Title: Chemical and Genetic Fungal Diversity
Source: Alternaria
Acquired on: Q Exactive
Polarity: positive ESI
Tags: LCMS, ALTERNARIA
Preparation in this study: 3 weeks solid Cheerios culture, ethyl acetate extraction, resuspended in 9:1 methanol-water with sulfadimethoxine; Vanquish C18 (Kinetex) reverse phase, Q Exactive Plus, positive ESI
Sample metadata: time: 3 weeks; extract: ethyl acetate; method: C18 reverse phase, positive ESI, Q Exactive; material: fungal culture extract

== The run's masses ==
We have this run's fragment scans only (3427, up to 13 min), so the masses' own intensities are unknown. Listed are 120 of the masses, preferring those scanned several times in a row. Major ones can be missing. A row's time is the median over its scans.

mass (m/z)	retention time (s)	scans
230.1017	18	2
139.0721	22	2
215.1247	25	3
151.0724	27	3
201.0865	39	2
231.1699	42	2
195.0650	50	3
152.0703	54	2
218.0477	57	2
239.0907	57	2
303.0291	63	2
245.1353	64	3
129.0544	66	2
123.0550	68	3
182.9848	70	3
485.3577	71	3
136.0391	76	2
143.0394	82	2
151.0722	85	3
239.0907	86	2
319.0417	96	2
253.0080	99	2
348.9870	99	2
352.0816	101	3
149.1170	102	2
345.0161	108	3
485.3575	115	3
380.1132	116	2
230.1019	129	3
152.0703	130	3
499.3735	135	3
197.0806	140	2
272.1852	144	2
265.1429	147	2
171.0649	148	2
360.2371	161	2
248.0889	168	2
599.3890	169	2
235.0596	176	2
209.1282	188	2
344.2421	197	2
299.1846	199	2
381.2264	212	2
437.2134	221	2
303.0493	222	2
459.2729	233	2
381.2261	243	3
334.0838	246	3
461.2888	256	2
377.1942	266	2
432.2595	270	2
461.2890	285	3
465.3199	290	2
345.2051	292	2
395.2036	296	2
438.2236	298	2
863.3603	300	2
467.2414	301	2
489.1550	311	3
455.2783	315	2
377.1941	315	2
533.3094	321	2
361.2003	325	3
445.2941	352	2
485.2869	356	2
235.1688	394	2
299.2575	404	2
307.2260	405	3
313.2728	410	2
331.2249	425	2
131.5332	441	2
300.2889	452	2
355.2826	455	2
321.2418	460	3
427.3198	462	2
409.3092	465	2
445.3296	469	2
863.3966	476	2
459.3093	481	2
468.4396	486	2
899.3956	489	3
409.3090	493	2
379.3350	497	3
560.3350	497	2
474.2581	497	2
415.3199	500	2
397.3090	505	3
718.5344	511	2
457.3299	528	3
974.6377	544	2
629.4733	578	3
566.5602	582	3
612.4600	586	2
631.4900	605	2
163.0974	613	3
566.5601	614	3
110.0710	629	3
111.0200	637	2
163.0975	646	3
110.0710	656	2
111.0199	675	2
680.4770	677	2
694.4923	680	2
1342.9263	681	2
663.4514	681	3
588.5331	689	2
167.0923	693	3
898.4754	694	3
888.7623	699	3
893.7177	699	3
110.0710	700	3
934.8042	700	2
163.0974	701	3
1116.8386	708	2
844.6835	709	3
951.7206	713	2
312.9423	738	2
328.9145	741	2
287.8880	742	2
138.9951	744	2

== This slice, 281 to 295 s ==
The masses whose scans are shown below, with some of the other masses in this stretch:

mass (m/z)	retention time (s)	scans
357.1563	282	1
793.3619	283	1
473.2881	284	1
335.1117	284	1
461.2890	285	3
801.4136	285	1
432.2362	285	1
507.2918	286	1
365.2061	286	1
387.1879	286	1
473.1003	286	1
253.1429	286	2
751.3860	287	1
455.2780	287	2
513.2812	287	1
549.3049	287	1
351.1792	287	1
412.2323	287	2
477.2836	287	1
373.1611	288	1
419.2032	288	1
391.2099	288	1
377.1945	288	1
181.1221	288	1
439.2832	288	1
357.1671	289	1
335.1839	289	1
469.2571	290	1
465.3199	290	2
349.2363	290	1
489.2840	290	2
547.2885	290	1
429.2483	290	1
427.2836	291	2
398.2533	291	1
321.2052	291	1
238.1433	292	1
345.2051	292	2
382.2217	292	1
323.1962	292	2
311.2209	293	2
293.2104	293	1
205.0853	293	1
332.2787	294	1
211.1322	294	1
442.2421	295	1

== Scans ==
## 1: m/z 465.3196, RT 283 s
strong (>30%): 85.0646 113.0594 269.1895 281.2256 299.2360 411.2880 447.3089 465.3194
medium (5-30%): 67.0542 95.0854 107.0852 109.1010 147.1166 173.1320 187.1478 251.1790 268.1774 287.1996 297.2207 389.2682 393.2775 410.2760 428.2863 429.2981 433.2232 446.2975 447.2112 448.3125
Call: Composition C27H45O6+; not identified further. Estimated probability 0.99.
Peak formulas, by exact mass: 67.0542: C5H7+ | 85.0646: C5H9O+ | 95.0854: C7H11+ | 107.0852: C8H11+ | 109.1010: C8H13+ | 113.0594: C6H9O2+ | 147.1166: C11H15+ | 173.1320: C13H17+ | 187.1478: C14H19+ | 251.1790: C19H23+ | 287.1996: C19H27O2+ (loss of C8H18O4) | 299.2360: C21H31O+ (loss of C6H14O5) | 389.2682: C24H37O4+ (loss of C3H8O2) | 393.2775: C27H37O2+ | 411.2880: C27H39O3+ (loss of 3 H2O) | 429.2981: C27H41O4+ (loss of 2 H2O) | 447.3089: C27H43O5+ (loss of H2O) | 465.3194: precursor

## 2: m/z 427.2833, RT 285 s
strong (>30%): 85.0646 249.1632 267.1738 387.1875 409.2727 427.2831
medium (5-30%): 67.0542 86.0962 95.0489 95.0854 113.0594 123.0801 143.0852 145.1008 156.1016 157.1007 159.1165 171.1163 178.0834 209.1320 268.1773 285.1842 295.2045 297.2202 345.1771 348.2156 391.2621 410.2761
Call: Level 4: C27H39O4+.
Peak formulas, by exact mass: 67.0542: C5H7+ | 85.0646: C5H9O+ | 95.0489: C6H7O+ | 95.0854: C7H11+ | 113.0594: C6H9O2+ | 123.0801: C8H11O+ | 143.0852: C11H11+ | 145.1008: C11H13+ | 157.1007: C12H13+ | 159.1165: C12H15+ | 171.1163: C13H15+ | 209.1320: C16H17+ | 249.1632: C19H21+ (loss of C8H18O4) | 267.1738: C19H23O+ (loss of C8H16O3) | 285.1842: C19H25O2+ (loss of C8H14O2) | 295.2045: C21H27O+ (loss of C6H12O3) | 297.2202: C21H29O+ (loss of C6H10O3) | 391.2621: C27H35O2+ (loss of 2 H2O) | 409.2727: C27H37O3+ (loss of H2O) | 427.2831: precursor

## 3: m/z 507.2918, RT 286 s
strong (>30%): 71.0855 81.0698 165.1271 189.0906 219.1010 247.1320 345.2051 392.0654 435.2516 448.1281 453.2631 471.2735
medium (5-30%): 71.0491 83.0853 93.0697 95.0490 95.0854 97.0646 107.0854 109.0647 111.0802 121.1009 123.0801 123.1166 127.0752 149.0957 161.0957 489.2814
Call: Tentative composition C28H43O8+. Another ion of the same compound would help confirm this. Estimated probability 0.59.
Peak formulas, by exact mass: 71.0491: C4H7O+ | 71.0855: C5H11+ | 81.0698: C6H9+ | 83.0853: C6H11+ | 93.0697: C7H9+ | 95.0490: C6H7O+ | 95.0854: C7H11+ | 97.0646: C6H9O+ | 107.0854: C8H11+ | 109.0647: C7H9O+ | 111.0802: C7H11O+ | 123.0801: C8H11O+ | 123.1166: C9H15+ | 127.0752: C7H11O2+ | 149.0957: C10H13O+ | 161.0957: C11H13O+ | 165.1271: C11H17O+ | 189.0906: C12H13O2+ | 219.1010: C13H15O3+ | 247.1320: C15H19O3+ | 345.2051: C21H29O4+ (loss of C7H14O4) | 435.2516: C28H35O4+ | 453.2631: C28H37O5+ (loss of 3 H2O) | 471.2735: C28H39O6+ (loss of 2 H2O)

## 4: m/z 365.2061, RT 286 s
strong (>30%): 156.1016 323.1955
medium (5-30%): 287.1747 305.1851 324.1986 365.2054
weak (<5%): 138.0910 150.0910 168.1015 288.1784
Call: Tentative composition C19H29N2O5+. Estimated probability 0.53.
Peak formulas, by exact mass: 138.0910: C8H12NO+ | 156.1016: C8H14NO2+ | 287.1747: C17H23N2O2+ (loss of C2H6O3) | 305.1851: C17H25N2O3+ (loss of C2H4O2) | 323.1955: C17H27N2O4+ (loss of C2H2O) | 365.2054: precursor

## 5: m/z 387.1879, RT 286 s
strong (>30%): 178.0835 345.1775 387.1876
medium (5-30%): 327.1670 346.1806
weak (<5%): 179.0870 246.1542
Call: Neutral losses: C2H2O to 345.1775, C2H4O2 to 327.1670. Tentative formulas, best first: C19H28N2NaO5+ 0.08.

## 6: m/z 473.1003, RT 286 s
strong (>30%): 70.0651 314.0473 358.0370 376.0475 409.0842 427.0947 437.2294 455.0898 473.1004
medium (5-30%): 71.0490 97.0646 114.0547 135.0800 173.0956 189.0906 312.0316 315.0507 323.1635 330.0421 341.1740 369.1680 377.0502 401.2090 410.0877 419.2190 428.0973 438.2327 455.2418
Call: Likely formula C22H20N2O8S ([M+H]+, ion C22H21N2O8S+). Estimated probability 0.77.
Peak formulas, by exact mass: 70.0651: C4H8N+ | 71.0490: C4H7O+ | 97.0646: C6H9O+ | 114.0547: C5H8NO2+ | 135.0800: C9H11O+ | 173.0956: C12H13O+ | 189.0906: C12H13O2+ | 312.0316: C16H10NO4S+ (loss of C6H11NO4) | 314.0473: C16H12NO4S+ (loss of C6H9NO4) | 330.0421: C16H12NO5S+ (loss of C6H9NO3) | 358.0370: C17H12NO6S+ (loss of C5H9NO2) | 376.0475: C17H14NO7S+ (loss of C5H7NO) | 409.0842: C21H17N2O5S+ (loss of CH2O2 + H2O) | 427.0947: C21H19N2O6S+ (loss of CH2O2) | 455.0898: C22H19N2O7S+ (loss of H2O) | 473.1004: precursor

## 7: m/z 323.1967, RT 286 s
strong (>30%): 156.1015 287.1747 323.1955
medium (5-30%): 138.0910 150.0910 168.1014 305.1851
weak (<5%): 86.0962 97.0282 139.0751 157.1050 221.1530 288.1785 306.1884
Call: Tentative composition C17H27N2O4+. Estimated probability 0.82.
Peak formulas, by exact mass: 138.0910: C8H12NO+ (loss of C9H15NO3) | 150.0910: C9H12NO+ (loss of C8H15NO3) | 156.1015: C8H14NO2+ (loss of C9H13NO2) | 168.1014: C9H14NO2+ (loss of C8H13NO2) | 287.1747: C17H23N2O2+ (loss of 2 H2O) | 305.1851: C17H25N2O3+ (loss of H2O) | 323.1955: precursor

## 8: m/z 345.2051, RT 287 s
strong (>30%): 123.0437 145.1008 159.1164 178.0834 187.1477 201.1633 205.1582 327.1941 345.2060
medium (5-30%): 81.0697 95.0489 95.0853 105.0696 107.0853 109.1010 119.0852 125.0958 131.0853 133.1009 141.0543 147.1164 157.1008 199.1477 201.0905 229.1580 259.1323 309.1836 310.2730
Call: Composition C21H29O4+; not identified further. Estimated probability 1.00.
Peak formulas, by exact mass: 81.0697: C6H9+ | 95.0489: C6H7O+ | 95.0853: C7H11+ | 105.0696: C8H9+ | 107.0853: C8H11+ | 109.1010: C8H13+ | 119.0852: C9H11+ | 123.0437: C7H7O2+ | 125.0958: C8H13O+ | 131.0853: C10H11+ | 133.1009: C10H13+ | 141.0543: C7H9O3+ | 145.1008: C11H13+ | 147.1164: C11H15+ (loss of C10H14O4) | 157.1008: C12H13+ (loss of C9H16O4) | 159.1164: C12H15+ (loss of C9H14O4) | 187.1477: C14H19+ (loss of C7H10O4) | 199.1477: C15H19+ (loss of C6H10O4) | 201.0905: C13H13O2+ (loss of C8H16O2) | 201.1633: C15H21+ (loss of C6H8O4) | 205.1582: C14H21O+ (loss of C7H8O3) | 229.1580: C16H21O+ (loss of C5H8O3) | 259.1323: C16H19O3+ (loss of C5H10O) | 309.1836: C21H25O2+ (loss of 2 H2O) | 327.1941: C21H27O3+ (loss of H2O) | 345.2060: precursor

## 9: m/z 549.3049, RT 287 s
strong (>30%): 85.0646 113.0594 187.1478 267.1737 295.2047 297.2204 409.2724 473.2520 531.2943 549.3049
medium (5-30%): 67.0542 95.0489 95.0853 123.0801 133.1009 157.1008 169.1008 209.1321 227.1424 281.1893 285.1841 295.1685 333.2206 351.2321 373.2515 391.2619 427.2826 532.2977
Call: Composition C30H45O9+; not identified further. Estimated probability 0.94. Likely class: Steroids and steroid derivatives.
Peak formulas, by exact mass: 67.0542: C5H7+ | 85.0646: C5H9O+ | 95.0489: C6H7O+ | 95.0853: C7H11+ | 113.0594: C6H9O2+ | 123.0801: C8H11O+ | 133.1009: C10H13+ | 157.1008: C12H13+ | 169.1008: C13H13+ | 187.1478: C14H19+ | 209.1321: C16H17+ | 227.1424: C16H19O+ | 267.1737: C19H23O+ | 281.1893: C20H25O+ | 285.1841: C19H25O2+ | 295.1685: C20H23O2+ | 295.2047: C21H27O+ | 297.2204: C21H29O+ | 351.2321: C24H31O2+ (loss of C6H14O7) | 373.2515: C27H33O+ | 391.2619: C27H35O2+ | 409.2724: C27H37O3+ (loss of C3H8O6) | 427.2826: C27H39O4+ (loss of C3H6O5) | 473.2520: C27H37O7+ (loss of C3H8O2) | 531.2943: C30H43O8+ (loss of H2O) | 549.3049: precursor

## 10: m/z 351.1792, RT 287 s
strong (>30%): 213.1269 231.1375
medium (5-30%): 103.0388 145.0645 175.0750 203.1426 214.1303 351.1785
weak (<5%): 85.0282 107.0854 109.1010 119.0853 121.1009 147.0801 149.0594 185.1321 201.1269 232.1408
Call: Likely formula C19H26O6 ([M+H]+, ion C19H27O6+). Estimated probability 0.97.
Peak formulas, by exact mass: 103.0388: C4H7O3+ | 145.0645: C10H9O+ | 175.0750: C11H11O2+ (loss of C8H16O4) | 203.1426: C14H19O+ (loss of C5H8O5) | 213.1269: C15H17O+ (loss of C4H10O5) | 231.1375: C15H19O2+ (loss of C4H8O4) | 351.1785: precursor

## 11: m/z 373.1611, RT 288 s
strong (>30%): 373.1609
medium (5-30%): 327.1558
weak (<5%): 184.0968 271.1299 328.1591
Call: Comes out with scan 10, and the two masses fit one molecule, C19H26O6, as [M+H]+ there and [M+Na]+ here. So this ion is probably C19H26NaO6+.
Peak formulas, by exact mass: 327.1558: C18H24NaO4+ (loss of CH2O2) | 373.1609: precursor

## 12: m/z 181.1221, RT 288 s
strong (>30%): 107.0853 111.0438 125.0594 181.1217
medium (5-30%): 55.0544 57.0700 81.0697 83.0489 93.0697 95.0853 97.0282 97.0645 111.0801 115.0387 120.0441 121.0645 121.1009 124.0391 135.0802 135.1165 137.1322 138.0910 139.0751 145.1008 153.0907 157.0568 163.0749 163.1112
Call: Composition C11H17O2+; not identified further. Estimated probability 1.00.
Peak formulas, by exact mass: 55.0544: C4H7+ (loss of C7H10O2) | 57.0700: C4H9+ (loss of C7H8O2) | 81.0697: C6H9+ (loss of C5H8O2) | 83.0489: C5H7O+ (loss of C6H10O) | 93.0697: C7H9+ (loss of C4H8O2) | 95.0853: C7H11+ (loss of C4H6O2) | 97.0282: C5H5O2+ (loss of C6H12) | 97.0645: C6H9O+ (loss of C5H8O) | 107.0853: C8H11+ (loss of C3H6O2) | 111.0438: C6H7O2+ (loss of C5H10) | 111.0801: C7H11O+ (loss of C4H6O) | 121.0645: C8H9O+ (loss of C3H8O) | 125.0594: C7H9O2+ (loss of C4H8) | 135.0802: C9H11O+ (loss of C2H6O) | 135.1165: C10H15+ (loss of CH2O2) | 137.1322: C10H17+ (loss of CO2) | 139.0751: C8H11O2+ (loss of C3H6) | 145.1008: C11H13+ (loss of 2 H2O) | 153.0907: C9H13O2+ (loss of C2H4) | 163.1112: C11H15O+ (loss of H2O) | 181.1217: precursor

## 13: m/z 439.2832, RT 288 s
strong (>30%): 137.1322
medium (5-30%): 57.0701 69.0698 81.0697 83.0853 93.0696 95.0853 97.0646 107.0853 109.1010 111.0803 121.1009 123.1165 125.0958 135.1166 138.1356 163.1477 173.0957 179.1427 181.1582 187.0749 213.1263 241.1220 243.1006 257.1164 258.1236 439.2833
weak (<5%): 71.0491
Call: Composition C28H39O4+; not identified further. Estimated probability 0.97.
Peak formulas, by exact mass: 57.0701: C4H9+ | 69.0698: C5H9+ | 71.0491: C4H7O+ | 81.0697: C6H9+ | 83.0853: C6H11+ | 93.0696: C7H9+ | 95.0853: C7H11+ | 97.0646: C6H9O+ | 107.0853: C8H11+ | 109.1010: C8H13+ | 111.0803: C7H11O+ | 123.1165: C9H15+ | 125.0958: C8H13O+ | 135.1166: C10H15+ | 137.1322: C10H17+ | 163.1477: C12H19+ | 173.0957: C12H13O+ | 179.1427: C12H19O+ | 181.1582: C12H21O+ | 187.0749: C12H11O2+ | 213.1263: C15H17O+ | 241.1220: C16H17O2+ (loss of C12H22O2) | 243.1006: C15H15O3+ (loss of C13H24O) | 257.1164: C16H17O3+ (loss of C12H22O) | 258.1236: C16H18O3+• | 439.2833: precursor

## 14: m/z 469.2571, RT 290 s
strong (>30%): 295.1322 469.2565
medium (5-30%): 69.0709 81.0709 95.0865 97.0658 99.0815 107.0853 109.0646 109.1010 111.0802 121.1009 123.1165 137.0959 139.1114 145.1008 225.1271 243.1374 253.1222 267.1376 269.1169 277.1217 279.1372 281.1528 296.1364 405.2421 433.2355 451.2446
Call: Composition C28H37O6+; not identified further. Estimated probability 1.00.
Peak formulas, by exact mass: 107.0853: C8H11+ | 109.0646: C7H9O+ | 109.1010: C8H13+ | 111.0802: C7H11O+ | 123.1165: C9H15+ | 137.0959: C9H13O+ | 139.1114: C9H15O+ | 145.1008: C11H13+ | 225.1271: C16H17O+ | 243.1374: C16H19O2+ | 253.1222: C17H17O2+ | 267.1376: C18H19O2+ | 269.1169: C17H17O3+ | 277.1217: C19H17O2+ (loss of C9H20O4) | 279.1372: C19H19O2+ (loss of C9H18O4) | 281.1528: C19H21O2+ (loss of C9H16O4) | 295.1322: C19H19O3+ (loss of C9H18O3) | 405.2421: C27H33O3+ (loss of CH2O2 + H2O) | 433.2355: C28H33O4+ (loss of 2 H2O) | 469.2565: precursor

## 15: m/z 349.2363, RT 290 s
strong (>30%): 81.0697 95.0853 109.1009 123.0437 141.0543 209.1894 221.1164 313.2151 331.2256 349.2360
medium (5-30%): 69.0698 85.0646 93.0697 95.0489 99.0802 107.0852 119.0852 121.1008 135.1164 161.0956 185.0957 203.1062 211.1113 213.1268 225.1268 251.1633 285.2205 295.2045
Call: Composition C21H33O4+; not identified further. Estimated probability 1.00. Likely class: Prenol lipids.
Peak formulas, by exact mass: 69.0698: C5H9+ | 81.0697: C6H9+ | 85.0646: C5H9O+ | 93.0697: C7H9+ | 95.0489: C6H7O+ | 95.0853: C7H11+ | 99.0802: C6H11O+ | 107.0852: C8H11+ | 109.1009: C8H13+ | 119.0852: C9H11+ | 123.0437: C7H7O2+ | 135.1164: C10H15+ | 141.0543: C7H9O3+ | 161.0956: C11H13O+ (loss of C10H20O3) | 185.0957: C13H13O+ | 203.1062: C13H15O2+ (loss of C8H18O2) | 209.1894: C14H25O+ (loss of C7H8O3) | 221.1164: C13H17O3+ (loss of C8H16O) | 251.1633: C15H23O3+ (loss of C6H10O) | 285.2205: C20H29O+ (loss of CH2O2 + H2O) | 295.2045: C21H27O+ (loss of 3 H2O) | 313.2151: C21H29O2+ (loss of 2 H2O) | 331.2256: C21H31O3+ (loss of H2O) | 349.2360: precursor

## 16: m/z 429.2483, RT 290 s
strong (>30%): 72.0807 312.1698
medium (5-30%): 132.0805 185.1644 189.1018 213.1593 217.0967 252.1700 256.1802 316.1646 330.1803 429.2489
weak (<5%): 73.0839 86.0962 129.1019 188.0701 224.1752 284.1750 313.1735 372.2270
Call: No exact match. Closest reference: Tentoxin, CC(C)CC1NC(=O)C(C)N(C)C(=O)CNC(=O)C(=Cc2ccccc2)N(C)C1=O ([M+H]+ 415.2340), shifted by +14.0157 (+CH2). Ion C23H33N4O4+, neutral C23H32N4O4. The link is tentative.
Peak formulas, by exact mass: 72.0807: C4H10N+ | 86.0962: C5H12N+ | 129.1019: C6H13N2O+ | 132.0805: C9H10N+ | 185.1644: C10H21N2O+ | 188.0701: C11H10NO2+ | 189.1018: C11H13N2O+ | 213.1593: C11H21N2O2+ | 217.0967: C12H13N2O2+ | 224.1752: C12H22N3O+ | 252.1700: C13H22N3O2+ (loss of C10H11NO2) | 256.1802: C16H22N3+ (loss of C7H11NO4) | 284.1750: C17H22N3O+ (loss of C6H11NO3) | 312.1698: C18H22N3O2+ (loss of C5H11NO2) | 316.1646: C17H22N3O3+ (loss of C6H11NO) | 330.1803: C18H24N3O3+ (loss of C5H9NO) | 372.2270: C21H30N3O3+ (loss of C2H3NO) | 429.2489: precursor

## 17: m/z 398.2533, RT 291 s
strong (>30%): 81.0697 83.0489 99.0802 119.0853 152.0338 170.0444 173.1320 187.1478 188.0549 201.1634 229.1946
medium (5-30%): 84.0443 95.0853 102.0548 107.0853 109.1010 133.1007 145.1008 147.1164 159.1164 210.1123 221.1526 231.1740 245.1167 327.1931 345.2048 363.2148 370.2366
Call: Tentative composition C21H36NO6+. Estimated probability 0.56.
Peak formulas, by exact mass: 81.0697: C6H9+ | 83.0489: C5H7O+ | 84.0443: C4H6NO+ | 95.0853: C7H11+ | 99.0802: C6H11O+ | 102.0548: C4H8NO2+ | 107.0853: C8H11+ | 109.1010: C8H13+ | 119.0853: C9H11+ | 133.1007: C10H13+ | 145.1008: C11H13+ | 147.1164: C11H15+ | 152.0338: C7H6NO3+ | 159.1164: C12H15+ | 170.0444: C7H8NO4+ | 173.1320: C13H17+ | 187.1478: C14H19+ | 188.0549: C7H10NO5+ | 201.1634: C15H21+ (loss of C6H15NO6) | 210.1123: C11H16NO3+ (loss of C10H20O3) | 221.1526: C14H21O2+ (loss of C7H15NO4) | 229.1946: C17H25+ (loss of C4H11NO6) | 231.1740: C16H23O+ (loss of C5H13NO5) | 345.2048: C21H29O4+ (loss of 2 H2O + NH3) | 363.2148: C21H31O5+ (loss of H2O + NH3)

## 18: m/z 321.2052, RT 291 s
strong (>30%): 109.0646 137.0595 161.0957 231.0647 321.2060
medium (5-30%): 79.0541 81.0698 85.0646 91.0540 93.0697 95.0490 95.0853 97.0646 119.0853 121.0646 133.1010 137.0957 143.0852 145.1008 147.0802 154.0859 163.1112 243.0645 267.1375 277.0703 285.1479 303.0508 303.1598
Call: Composition C19H29O4+; not identified further. Estimated probability 0.98.
Peak formulas, by exact mass: 79.0541: C6H7+ | 81.0698: C6H9+ | 85.0646: C5H9O+ | 91.0540: C7H7+ | 93.0697: C7H9+ | 95.0490: C6H7O+ | 95.0853: C7H11+ | 97.0646: C6H9O+ | 109.0646: C7H9O+ | 119.0853: C9H11+ | 121.0646: C8H9O+ | 133.1010: C10H13+ (loss of C9H16O4) | 137.0595: C8H9O2+ (loss of C11H20O2) | 137.0957: C9H13O+ (loss of C10H16O3) | 143.0852: C11H11+ (loss of C8H18O4) | 145.1008: C11H13+ (loss of C8H16O4) | 147.0802: C10H11O+ (loss of C9H18O3) | 161.0957: C11H13O+ (loss of C8H16O3) | 163.1112: C11H15O+ (loss of C8H14O3) | 321.2060: precursor

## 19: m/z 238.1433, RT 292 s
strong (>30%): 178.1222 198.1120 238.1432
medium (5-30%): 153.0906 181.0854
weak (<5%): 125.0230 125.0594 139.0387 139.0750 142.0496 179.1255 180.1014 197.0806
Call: Composition C13H20NO3+; not identified further. Estimated probability 1.00.
Peak formulas, by exact mass: 125.0230: C6H5O3+ (loss of C7H15N) | 153.0906: C9H13O2+ (loss of C4H7NO) | 178.1222: C11H16NO+ (loss of C2H4O2) | 181.0854: C10H13O3+ (loss of C3H7N) | 198.1120: C10H16NO3+ (loss of C3H4) | 238.1432: precursor

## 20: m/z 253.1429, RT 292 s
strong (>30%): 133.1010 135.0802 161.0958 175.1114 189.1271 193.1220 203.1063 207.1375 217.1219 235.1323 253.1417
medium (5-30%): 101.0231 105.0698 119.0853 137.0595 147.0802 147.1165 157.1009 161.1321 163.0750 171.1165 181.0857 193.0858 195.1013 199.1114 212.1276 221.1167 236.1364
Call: Likely formula C14H20O4 ([M+H]+, ion C14H21O4+). Estimated probability 0.92.
Peak formulas, by exact mass: 101.0231: C4H5O3+ (loss of C10H16O) | 105.0698: C8H9+ (loss of C6H12O4) | 119.0853: C9H11+ (loss of C5H10O4) | 133.1010: C10H13+ (loss of C4H8O4) | 135.0802: C9H11O+ (loss of C5H10O3) | 137.0595: C8H9O2+ (loss of C6H12O2) | 147.0802: C10H11O+ (loss of C4H10O3) | 147.1165: C11H15+ (loss of C3H6O4) | 157.1009: C12H13+ | 161.0958: C11H13O+ (loss of C3H8O3) | 161.1321: C12H17+ (loss of C2H4O4) | 163.0750: C10H11O2+ (loss of C4H10O2) | 171.1165: C13H15+ | 175.1114: C12H15O+ (loss of C2H6O3) | 181.0857: C10H13O3+ (loss of C4H8O) | 189.1271: C13H17O+ (loss of CH2O2 + H2O) | 193.0858: C11H13O3+ (loss of C3H8O) | 193.1220: C12H17O2+ (loss of C2H4O2) | 195.1013: C11H15O3+ (loss of C3H6O) | 199.1114: C14H15O+ (loss of 3 H2O) | 203.1063: C13H15O2+ | 207.1375: C13H19O2+ (loss of CH2O2) | 217.1219: C14H17O2+ (loss of 2 H2O) | 221.1167: C13H17O3+ (loss of CH4O) | 235.1323: C14H19O3+ (loss of H2O) | 253.1417: precursor

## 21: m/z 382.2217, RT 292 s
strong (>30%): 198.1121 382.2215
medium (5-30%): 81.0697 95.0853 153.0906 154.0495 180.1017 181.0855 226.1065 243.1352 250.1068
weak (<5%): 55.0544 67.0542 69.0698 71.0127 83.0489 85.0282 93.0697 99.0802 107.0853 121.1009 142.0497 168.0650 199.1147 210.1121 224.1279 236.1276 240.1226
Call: Tentative composition C20H32NO6+. This scan alone may not settle the call. Estimated probability 0.68.
Peak formulas, by exact mass: 55.0544: C4H7+ | 67.0542: C5H7+ | 69.0698: C5H9+ | 71.0127: C3H3O2+ | 81.0697: C6H9+ | 83.0489: C5H7O+ | 85.0282: C4H5O2+ | 93.0697: C7H9+ | 95.0853: C7H11+ | 99.0802: C6H11O+ | 107.0853: C8H11+ | 142.0497: C6H8NO3+ | 153.0906: C9H13O2+ | 154.0495: C7H8NO3+ | 168.0650: C8H10NO3+ | 180.1017: C10H14NO2+ | 181.0855: C10H13O3+ | 198.1121: C10H16NO3+ (loss of C10H16O3) | 210.1121: C11H16NO3+ (loss of C9H16O3) | 224.1279: C12H18NO3+ (loss of C8H14O3) | 226.1065: C11H16NO4+ (loss of C9H16O2) | 236.1276: C13H18NO3+ (loss of C7H14O3) | 240.1226: C12H18NO4+ (loss of C8H14O2) | 250.1068: C13H16NO4+ (loss of C7H16O2) | 382.2215: precursor

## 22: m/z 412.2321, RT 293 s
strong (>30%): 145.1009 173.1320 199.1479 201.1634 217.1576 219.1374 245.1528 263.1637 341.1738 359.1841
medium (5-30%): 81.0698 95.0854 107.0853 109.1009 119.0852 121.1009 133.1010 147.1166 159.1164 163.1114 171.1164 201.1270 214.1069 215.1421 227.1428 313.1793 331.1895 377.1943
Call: Composition C21H34NO7+; not identified further. Estimated probability 1.00.
Peak formulas, by exact mass: 81.0698: C6H9+ | 95.0854: C7H11+ | 107.0853: C8H11+ | 109.1009: C8H13+ | 119.0852: C9H11+ | 133.1010: C10H13+ | 145.1009: C11H13+ | 147.1166: C11H15+ | 159.1164: C12H15+ | 163.1114: C11H15O+ | 171.1164: C13H15+ | 173.1320: C13H17+ | 199.1479: C15H19+ | 201.1270: C14H17O+ | 201.1634: C15H21+ | 214.1069: C10H16NO4+ (loss of C11H18O3) | 215.1421: C15H19O+ (loss of C6H15NO6) | 217.1576: C15H21O+ (loss of C6H13NO6) | 219.1374: C14H19O2+ (loss of C7H15NO5) | 245.1528: C16H21O2+ (loss of C5H13NO5) | 263.1637: C16H23O3+ (loss of C5H11NO4) | 313.1793: C20H25O3+ | 331.1895: C20H27O4+ | 341.1738: C21H25O4+ | 359.1841: C21H27O5+ (loss of 2 H2O + NH3) | 377.1943: C21H29O6+ (loss of H2O + NH3)

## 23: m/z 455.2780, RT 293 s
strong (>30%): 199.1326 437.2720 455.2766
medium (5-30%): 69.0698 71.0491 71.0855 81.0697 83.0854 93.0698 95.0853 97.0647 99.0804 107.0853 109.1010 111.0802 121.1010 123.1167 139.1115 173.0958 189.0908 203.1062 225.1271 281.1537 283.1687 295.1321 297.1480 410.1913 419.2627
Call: Composition C28H39O5+; not identified further. Estimated probability 0.99.
Peak formulas, by exact mass: 69.0698: C5H9+ | 71.0491: C4H7O+ | 71.0855: C5H11+ | 81.0697: C6H9+ | 83.0854: C6H11+ | 93.0698: C7H9+ | 95.0853: C7H11+ | 97.0647: C6H9O+ | 99.0804: C6H11O+ | 107.0853: C8H11+ | 109.1010: C8H13+ | 111.0802: C7H11O+ | 123.1167: C9H15+ | 139.1115: C9H15O+ | 173.0958: C12H13O+ | 189.0908: C12H13O2+ | 199.1326: C11H19O3+ | 203.1062: C13H15O2+ | 225.1271: C16H17O+ | 281.1537: C19H21O2+ (loss of C9H18O3) | 283.1687: C19H23O2+ (loss of C9H16O3) | 295.1321: C19H19O3+ (loss of C9H20O2) | 297.1480: C19H21O3+ (loss of C9H18O2) | 455.2766: precursor

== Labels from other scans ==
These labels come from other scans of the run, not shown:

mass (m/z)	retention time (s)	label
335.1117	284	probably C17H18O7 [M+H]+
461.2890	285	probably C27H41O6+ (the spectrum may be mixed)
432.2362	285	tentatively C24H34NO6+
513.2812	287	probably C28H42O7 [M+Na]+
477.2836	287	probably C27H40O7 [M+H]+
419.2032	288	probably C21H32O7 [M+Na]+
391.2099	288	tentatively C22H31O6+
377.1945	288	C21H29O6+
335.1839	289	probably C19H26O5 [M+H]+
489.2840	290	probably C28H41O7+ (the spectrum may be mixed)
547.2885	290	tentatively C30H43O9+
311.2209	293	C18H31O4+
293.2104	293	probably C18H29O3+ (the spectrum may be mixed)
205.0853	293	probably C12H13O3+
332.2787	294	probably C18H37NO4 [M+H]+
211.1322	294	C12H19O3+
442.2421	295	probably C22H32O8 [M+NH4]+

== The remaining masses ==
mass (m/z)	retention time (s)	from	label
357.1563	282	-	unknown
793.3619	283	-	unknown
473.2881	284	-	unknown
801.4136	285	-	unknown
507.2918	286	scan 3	tentatively C28H43O8+
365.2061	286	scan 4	tentatively C19H29N2O5+
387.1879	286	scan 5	unknown
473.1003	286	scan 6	probably C22H20N2O8S [M+H]+
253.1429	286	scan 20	probably C14H20O4 [M+H]+
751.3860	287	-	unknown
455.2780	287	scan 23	C28H39O5+
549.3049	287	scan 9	C30H45O9+
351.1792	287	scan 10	probably C19H26O6 [M+H]+
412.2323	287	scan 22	C21H34NO7+
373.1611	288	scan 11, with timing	probably [M+Na]+ of the molecule that gives 351.1792 (C19H26O6)
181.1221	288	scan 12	C11H17O2+
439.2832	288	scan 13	C28H39O4+
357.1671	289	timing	probably [M+Na]+ of the molecule that gives 335.1839 (C19H26O5)
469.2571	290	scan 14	C28H37O6+
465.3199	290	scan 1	C27H45O6+
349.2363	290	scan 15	C21H33O4+
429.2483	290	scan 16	probably C23H32N4O4 [M+H]+
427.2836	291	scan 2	C27H39O4+
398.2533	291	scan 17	tentatively C21H36NO6+
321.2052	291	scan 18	C19H29O4+
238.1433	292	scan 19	C13H20NO3+
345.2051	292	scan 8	C21H29O4+
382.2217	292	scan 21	tentatively C20H32NO6+
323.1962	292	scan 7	tentatively C17H27N2O4+

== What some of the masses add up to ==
- At 287 s, 2 masses probably come from one molecule, C19H26O6: 351.1792 [M+H]+ and 373.1611 [M+Na]+.
- At 289 s, 2 masses probably come from one molecule, C19H26O5: 335.1839 [M+H]+ and 357.1671 [M+Na]+.